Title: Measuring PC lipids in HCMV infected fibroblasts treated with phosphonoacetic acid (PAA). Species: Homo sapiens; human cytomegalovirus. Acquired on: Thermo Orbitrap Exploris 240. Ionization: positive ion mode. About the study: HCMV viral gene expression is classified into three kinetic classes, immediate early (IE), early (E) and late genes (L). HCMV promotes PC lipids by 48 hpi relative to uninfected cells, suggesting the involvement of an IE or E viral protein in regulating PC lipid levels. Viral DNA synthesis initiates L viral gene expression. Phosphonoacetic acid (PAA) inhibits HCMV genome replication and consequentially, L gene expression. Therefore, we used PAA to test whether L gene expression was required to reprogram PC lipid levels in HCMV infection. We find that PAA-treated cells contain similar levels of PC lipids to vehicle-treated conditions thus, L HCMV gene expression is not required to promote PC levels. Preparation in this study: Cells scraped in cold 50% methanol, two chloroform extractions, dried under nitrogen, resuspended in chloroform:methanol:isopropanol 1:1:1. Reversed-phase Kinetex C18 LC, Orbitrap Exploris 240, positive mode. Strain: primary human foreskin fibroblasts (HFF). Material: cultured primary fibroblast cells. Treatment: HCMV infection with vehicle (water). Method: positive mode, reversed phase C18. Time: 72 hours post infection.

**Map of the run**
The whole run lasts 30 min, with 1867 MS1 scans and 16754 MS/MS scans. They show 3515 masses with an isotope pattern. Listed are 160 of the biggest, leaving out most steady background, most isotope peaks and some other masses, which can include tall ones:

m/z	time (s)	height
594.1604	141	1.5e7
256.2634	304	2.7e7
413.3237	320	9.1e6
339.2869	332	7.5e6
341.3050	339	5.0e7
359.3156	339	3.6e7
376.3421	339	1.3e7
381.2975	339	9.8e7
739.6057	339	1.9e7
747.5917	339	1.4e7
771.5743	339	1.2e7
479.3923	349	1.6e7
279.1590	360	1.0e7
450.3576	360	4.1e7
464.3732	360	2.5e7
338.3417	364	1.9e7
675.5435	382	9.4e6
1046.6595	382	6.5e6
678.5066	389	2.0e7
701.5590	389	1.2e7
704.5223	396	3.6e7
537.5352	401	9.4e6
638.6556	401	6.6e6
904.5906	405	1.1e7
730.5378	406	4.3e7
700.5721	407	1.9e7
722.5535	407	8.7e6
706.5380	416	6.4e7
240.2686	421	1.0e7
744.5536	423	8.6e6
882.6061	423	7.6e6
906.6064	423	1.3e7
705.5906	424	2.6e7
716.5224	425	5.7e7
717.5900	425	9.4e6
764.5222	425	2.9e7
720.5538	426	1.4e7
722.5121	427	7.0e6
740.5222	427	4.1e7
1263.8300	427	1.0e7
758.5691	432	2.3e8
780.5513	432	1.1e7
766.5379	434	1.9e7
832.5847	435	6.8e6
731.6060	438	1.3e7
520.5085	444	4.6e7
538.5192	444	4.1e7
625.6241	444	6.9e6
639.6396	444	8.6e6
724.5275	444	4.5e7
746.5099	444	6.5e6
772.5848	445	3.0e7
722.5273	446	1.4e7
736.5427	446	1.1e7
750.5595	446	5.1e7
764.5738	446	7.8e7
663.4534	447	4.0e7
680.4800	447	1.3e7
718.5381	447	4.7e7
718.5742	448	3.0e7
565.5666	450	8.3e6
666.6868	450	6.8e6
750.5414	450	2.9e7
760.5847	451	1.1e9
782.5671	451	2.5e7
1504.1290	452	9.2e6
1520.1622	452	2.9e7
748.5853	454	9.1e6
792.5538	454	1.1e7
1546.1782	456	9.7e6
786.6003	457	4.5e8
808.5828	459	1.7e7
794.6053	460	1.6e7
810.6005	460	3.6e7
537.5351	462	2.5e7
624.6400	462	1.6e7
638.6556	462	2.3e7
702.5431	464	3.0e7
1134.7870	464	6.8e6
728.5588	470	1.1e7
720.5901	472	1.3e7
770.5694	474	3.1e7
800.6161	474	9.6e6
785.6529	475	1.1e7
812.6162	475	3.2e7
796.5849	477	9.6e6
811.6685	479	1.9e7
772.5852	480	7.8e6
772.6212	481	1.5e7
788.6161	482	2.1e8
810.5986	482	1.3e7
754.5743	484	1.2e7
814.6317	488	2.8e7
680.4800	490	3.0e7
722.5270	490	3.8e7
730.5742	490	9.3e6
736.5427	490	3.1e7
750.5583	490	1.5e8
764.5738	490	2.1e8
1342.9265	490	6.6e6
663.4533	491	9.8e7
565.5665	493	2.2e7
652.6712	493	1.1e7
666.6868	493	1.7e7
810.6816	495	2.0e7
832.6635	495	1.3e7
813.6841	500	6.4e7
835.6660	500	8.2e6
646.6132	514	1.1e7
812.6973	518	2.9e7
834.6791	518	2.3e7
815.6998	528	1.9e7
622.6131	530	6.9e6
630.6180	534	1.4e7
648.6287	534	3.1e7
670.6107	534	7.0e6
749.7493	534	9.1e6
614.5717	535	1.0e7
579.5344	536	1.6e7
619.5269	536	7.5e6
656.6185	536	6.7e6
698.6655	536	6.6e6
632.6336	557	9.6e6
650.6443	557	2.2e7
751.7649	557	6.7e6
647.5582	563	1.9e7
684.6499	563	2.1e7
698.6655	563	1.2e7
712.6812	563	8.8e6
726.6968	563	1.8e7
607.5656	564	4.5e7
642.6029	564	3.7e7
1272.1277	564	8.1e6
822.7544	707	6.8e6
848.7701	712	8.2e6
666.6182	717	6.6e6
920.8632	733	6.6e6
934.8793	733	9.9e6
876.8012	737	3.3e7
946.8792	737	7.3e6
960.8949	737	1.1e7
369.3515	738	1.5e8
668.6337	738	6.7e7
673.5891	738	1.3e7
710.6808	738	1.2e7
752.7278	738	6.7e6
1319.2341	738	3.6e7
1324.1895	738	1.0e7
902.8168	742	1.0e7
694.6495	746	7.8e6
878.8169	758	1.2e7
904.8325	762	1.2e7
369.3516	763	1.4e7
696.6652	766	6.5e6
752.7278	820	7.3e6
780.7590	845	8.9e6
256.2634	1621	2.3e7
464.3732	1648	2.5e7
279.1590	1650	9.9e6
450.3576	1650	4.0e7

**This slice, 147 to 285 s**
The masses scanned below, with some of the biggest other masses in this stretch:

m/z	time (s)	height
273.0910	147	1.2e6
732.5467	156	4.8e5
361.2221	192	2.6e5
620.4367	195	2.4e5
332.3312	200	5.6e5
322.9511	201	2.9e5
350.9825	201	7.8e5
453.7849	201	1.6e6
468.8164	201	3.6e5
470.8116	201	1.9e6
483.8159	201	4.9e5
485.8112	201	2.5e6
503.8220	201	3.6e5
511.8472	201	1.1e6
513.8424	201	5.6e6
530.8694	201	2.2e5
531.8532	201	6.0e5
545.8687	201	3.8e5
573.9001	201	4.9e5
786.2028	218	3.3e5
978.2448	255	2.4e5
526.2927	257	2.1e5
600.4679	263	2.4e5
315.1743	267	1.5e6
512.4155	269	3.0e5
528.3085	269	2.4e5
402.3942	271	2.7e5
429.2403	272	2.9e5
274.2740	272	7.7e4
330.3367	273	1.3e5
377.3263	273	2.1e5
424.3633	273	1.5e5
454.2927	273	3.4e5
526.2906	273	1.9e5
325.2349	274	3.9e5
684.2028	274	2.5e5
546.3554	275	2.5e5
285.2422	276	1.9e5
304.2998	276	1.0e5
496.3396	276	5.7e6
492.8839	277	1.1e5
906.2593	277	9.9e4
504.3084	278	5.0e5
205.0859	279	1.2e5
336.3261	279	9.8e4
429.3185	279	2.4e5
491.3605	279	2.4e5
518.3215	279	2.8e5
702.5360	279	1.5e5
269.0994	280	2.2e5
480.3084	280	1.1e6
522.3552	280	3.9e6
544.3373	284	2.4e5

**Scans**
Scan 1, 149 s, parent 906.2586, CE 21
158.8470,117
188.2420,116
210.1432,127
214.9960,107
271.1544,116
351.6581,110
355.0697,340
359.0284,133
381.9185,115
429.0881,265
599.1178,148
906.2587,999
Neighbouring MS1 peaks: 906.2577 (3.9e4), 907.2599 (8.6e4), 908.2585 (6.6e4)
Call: Reads as siloxane background ion. A better scan would help confirm this.

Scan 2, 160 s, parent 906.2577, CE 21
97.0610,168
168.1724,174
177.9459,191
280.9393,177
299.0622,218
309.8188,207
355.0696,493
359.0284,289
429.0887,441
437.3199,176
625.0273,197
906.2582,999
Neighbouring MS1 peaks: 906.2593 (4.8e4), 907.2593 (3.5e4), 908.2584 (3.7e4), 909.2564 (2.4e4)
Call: Reads as siloxane background ion. A better scan would help confirm this.

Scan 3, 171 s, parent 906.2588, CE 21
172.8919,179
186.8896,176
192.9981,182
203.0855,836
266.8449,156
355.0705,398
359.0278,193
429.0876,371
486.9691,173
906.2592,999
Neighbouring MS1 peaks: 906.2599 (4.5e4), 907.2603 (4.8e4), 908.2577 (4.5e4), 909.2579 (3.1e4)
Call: Reads as siloxane background ion.

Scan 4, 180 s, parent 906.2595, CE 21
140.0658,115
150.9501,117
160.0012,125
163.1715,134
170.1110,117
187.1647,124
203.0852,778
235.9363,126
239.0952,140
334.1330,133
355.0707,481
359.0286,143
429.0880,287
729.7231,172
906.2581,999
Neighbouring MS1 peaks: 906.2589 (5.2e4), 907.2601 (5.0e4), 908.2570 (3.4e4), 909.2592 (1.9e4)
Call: Reads as siloxane background ion.

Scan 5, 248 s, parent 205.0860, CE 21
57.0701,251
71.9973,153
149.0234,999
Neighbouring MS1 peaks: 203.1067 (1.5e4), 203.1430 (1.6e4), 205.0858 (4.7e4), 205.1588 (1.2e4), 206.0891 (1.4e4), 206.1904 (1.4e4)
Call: The ion is C12H13O3+.
Peak assignments: m/z 149.0234 C8H5O3+; m/z 57.0701 C4H9+

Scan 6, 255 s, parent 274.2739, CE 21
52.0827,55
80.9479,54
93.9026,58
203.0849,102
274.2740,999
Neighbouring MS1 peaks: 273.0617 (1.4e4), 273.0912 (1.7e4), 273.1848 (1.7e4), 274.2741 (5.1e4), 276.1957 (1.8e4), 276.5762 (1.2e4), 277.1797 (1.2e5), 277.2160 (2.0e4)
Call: Ion formula probably C16H36NO2+.

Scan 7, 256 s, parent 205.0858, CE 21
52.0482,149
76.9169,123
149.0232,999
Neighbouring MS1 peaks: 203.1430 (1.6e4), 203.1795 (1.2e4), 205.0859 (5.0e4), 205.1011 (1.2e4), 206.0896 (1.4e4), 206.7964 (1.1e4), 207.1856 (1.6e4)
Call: The ion is C12H13O3+.
Ranked candidates for C12H14O4 [M+H-H2O]+: Monobutyl phthalate, CCCCOC(=O)c1ccccc1C(=O)O 0.10; not listed 0.90
Peak assignments: m/z 149.0232 C8H5O3+

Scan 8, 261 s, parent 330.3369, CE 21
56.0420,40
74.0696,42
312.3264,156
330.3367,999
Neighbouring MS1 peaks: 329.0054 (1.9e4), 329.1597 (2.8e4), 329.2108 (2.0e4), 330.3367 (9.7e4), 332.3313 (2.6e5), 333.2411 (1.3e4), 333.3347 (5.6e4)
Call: The ion is C20H44NO2+.
Peak assignments: m/z 330.3367 C20H44NO2+ (precursor); m/z 312.3264 C20H42NO+

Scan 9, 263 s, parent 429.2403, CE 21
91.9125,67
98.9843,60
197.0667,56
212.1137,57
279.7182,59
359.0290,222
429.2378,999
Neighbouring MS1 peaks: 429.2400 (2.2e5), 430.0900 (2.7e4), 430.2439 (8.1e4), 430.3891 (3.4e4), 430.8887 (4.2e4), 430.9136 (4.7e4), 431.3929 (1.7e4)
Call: Reads as siloxane background ion. A better scan would help confirm this.

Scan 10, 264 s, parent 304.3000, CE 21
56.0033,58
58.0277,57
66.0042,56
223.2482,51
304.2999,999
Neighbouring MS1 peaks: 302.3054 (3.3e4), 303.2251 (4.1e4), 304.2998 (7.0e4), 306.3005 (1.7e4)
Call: Ion formula probably C21H38N+.

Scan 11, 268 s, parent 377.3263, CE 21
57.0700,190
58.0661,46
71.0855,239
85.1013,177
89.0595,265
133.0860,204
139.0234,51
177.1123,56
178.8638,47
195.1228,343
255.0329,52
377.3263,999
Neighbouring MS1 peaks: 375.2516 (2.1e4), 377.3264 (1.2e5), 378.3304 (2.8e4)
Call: The ion is C21H45O5+. Likely class: Organooxygen compounds.
Peak assignments: m/z 377.3263 C21H45O5+ (precursor); m/z 195.1228 C8H19O5+; m/z 85.1013 C6H13+; m/z 71.0855 C5H11+; m/z 57.0700 C4H9+

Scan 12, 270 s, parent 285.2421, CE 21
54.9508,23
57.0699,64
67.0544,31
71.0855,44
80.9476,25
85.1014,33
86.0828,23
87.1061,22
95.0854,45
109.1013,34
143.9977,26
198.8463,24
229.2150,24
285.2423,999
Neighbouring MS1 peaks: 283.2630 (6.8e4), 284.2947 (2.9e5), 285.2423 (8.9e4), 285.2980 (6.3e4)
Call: The ion is C17H33O3+.
Peak assignments: m/z 285.2423 C17H33O3+ (precursor); m/z 109.1013 C8H13+; m/z 95.0854 C7H11+; m/z 85.1014 C6H13+; m/z 71.0855 C5H11+; m/z 67.0544 C5H7+; m/z 57.0699 C4H9+

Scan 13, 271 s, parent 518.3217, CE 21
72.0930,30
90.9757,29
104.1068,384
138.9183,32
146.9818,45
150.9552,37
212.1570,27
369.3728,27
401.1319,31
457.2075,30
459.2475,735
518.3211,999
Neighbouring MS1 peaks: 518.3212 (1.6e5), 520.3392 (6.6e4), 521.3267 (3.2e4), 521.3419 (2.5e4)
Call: Probably LPC 16:0, C24H50NO7P, as [M+Na]+.
Peak assignments: m/z 518.3211 C24H50NNaO7P+ (precursor); m/z 459.2475 C21H41NaO7P+; m/z 146.9818 C2H5NaO4P+; m/z 104.1068 C5H14NO+

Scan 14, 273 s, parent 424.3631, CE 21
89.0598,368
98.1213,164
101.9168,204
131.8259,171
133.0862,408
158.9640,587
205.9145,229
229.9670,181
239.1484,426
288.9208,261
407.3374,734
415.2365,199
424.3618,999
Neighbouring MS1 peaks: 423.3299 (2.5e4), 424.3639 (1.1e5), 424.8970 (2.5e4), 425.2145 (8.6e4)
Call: [M+NH4]+ of C22H46O6; probably Laureth-5, CCCCCCCCCCCCOCCOCCOCCOCCOCCO or a near isomer.

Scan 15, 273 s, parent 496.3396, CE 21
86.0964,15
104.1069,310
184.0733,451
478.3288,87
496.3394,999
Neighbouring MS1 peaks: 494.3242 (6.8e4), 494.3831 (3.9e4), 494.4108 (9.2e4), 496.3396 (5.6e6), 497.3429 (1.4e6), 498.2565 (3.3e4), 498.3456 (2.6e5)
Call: Appears at about the same time as scan 13, and together they fit one molecule, C24H50NO7P, as [M+Na]+ there and [M+H]+ here. Fragments are those of a lysophosphatidylcholine. Mass fits LPC 16:0, C24H50NO7P, as [M+H]+.
Peak assignments: m/z 496.3394 C24H51NO7P+ (precursor); m/z 478.3288 C24H49NO6P+; m/z 184.0733 C5H15NO4P+; m/z 104.1069 C5H14NO+

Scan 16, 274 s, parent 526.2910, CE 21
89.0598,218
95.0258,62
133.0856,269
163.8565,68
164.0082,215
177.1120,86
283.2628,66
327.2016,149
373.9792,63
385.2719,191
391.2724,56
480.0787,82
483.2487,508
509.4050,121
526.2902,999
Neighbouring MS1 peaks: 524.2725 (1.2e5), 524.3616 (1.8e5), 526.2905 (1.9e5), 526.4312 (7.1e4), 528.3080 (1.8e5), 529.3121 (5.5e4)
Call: A weak lead: PE O-20:3, C25H46NO7P, [M+Na]+.
Peak assignments: m/z 526.2902 C25H46NNaO7P+ (precursor); m/z 483.2487 C23H41NaO7P+; m/z 283.2628 C18H35O2+; m/z 164.0082 C2H8NNaO4P+

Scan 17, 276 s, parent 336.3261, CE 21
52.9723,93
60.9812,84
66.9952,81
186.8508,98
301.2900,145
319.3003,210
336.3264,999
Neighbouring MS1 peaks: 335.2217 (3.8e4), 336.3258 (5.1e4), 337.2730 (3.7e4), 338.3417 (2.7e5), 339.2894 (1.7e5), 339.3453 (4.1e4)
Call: Ion formula probably C22H42NO+.

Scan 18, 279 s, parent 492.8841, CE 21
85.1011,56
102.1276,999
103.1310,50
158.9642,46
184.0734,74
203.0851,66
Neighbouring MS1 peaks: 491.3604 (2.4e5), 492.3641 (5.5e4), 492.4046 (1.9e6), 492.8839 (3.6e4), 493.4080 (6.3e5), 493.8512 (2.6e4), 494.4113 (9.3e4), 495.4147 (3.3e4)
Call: No formula scored well. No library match. The spectrum may be mixed.

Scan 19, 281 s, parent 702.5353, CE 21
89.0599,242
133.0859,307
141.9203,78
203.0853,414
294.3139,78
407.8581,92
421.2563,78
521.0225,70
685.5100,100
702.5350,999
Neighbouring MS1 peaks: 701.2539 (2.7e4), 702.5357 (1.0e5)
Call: Mass differences fit NH3 to 685.5100. No formula scored well. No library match.

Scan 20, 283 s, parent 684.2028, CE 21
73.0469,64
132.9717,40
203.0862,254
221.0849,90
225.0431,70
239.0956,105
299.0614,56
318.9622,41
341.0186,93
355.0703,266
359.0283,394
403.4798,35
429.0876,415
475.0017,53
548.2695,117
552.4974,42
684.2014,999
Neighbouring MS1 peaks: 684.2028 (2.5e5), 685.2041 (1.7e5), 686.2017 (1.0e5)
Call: Reads as siloxane background ion.

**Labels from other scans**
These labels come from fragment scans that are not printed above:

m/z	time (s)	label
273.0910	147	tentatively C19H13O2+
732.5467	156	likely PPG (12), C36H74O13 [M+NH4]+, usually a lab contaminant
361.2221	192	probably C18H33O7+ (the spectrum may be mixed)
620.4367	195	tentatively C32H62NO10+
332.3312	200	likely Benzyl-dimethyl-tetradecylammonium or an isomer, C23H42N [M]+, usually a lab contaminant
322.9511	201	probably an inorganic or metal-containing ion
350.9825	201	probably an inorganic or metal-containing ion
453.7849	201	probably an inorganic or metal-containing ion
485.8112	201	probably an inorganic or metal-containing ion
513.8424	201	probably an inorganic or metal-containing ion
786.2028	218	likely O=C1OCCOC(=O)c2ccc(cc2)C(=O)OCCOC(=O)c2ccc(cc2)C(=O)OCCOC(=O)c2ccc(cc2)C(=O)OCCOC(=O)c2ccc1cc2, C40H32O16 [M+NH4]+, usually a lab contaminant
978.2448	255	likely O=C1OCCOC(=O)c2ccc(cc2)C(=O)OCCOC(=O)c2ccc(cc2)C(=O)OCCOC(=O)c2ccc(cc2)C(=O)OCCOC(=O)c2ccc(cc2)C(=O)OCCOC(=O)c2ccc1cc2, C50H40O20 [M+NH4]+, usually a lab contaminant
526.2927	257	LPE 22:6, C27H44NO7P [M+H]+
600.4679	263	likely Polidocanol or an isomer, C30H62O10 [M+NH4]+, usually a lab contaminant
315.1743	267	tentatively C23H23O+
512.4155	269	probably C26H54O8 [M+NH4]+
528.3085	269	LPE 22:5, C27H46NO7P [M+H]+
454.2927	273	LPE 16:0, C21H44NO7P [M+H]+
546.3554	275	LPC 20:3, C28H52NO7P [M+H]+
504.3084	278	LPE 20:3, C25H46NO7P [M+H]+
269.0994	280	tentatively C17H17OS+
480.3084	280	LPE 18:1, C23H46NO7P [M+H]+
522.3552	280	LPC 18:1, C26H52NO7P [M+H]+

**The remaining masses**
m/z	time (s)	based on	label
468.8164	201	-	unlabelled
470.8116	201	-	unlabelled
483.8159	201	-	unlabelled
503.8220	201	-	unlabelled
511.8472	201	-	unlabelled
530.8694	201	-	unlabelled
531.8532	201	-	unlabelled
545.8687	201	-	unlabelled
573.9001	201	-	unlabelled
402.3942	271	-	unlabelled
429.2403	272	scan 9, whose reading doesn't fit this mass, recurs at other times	unlabelled (perhaps background, or a peak's tail)
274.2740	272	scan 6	tentatively C16H36NO2+
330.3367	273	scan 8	C20H44NO2+
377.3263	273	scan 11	C21H45O5+
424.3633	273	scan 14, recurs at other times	likely Laureth-5 or an isomer, C22H46O6 [M+NH4]+, usually a lab contaminant (perhaps background, or a peak's tail)
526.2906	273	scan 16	tentatively PE O-20:3, C25H46NO7P [M+Na]+
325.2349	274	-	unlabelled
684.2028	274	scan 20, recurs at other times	probably a siloxane background ion (perhaps background, or a peak's tail)
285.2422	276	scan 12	C17H33O3+
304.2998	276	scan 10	tentatively C21H38N+
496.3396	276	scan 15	LPC 16:0, C24H50NO7P [M+H]+
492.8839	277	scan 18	unlabelled
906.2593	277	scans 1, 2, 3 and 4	probably a siloxane background ion
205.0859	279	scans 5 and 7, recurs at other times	C12H13O3+ (perhaps background, or a peak's tail)
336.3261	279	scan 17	tentatively C22H42NO+
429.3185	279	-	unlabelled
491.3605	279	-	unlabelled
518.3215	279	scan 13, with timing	probably [M+Na]+ of the molecule that gives 496.3396 (LPC 16:0)
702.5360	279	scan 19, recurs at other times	unlabelled (perhaps background, or a peak's tail)
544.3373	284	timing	probably [M+Na]+ of the molecule that gives 522.3552 (LPC 18:1)

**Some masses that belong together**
- At 276 s, 2 masses probably come from one molecule, LPC 16:0 (C24H50NO7P): 496.3396 [M+H]+ and 518.3215 [M+Na]+.
- At 280 s, 2 masses probably come from one molecule, LPC 18:1 (C26H52NO7P): 522.3552 [M+H]+ and 544.3373 [M+Na]+.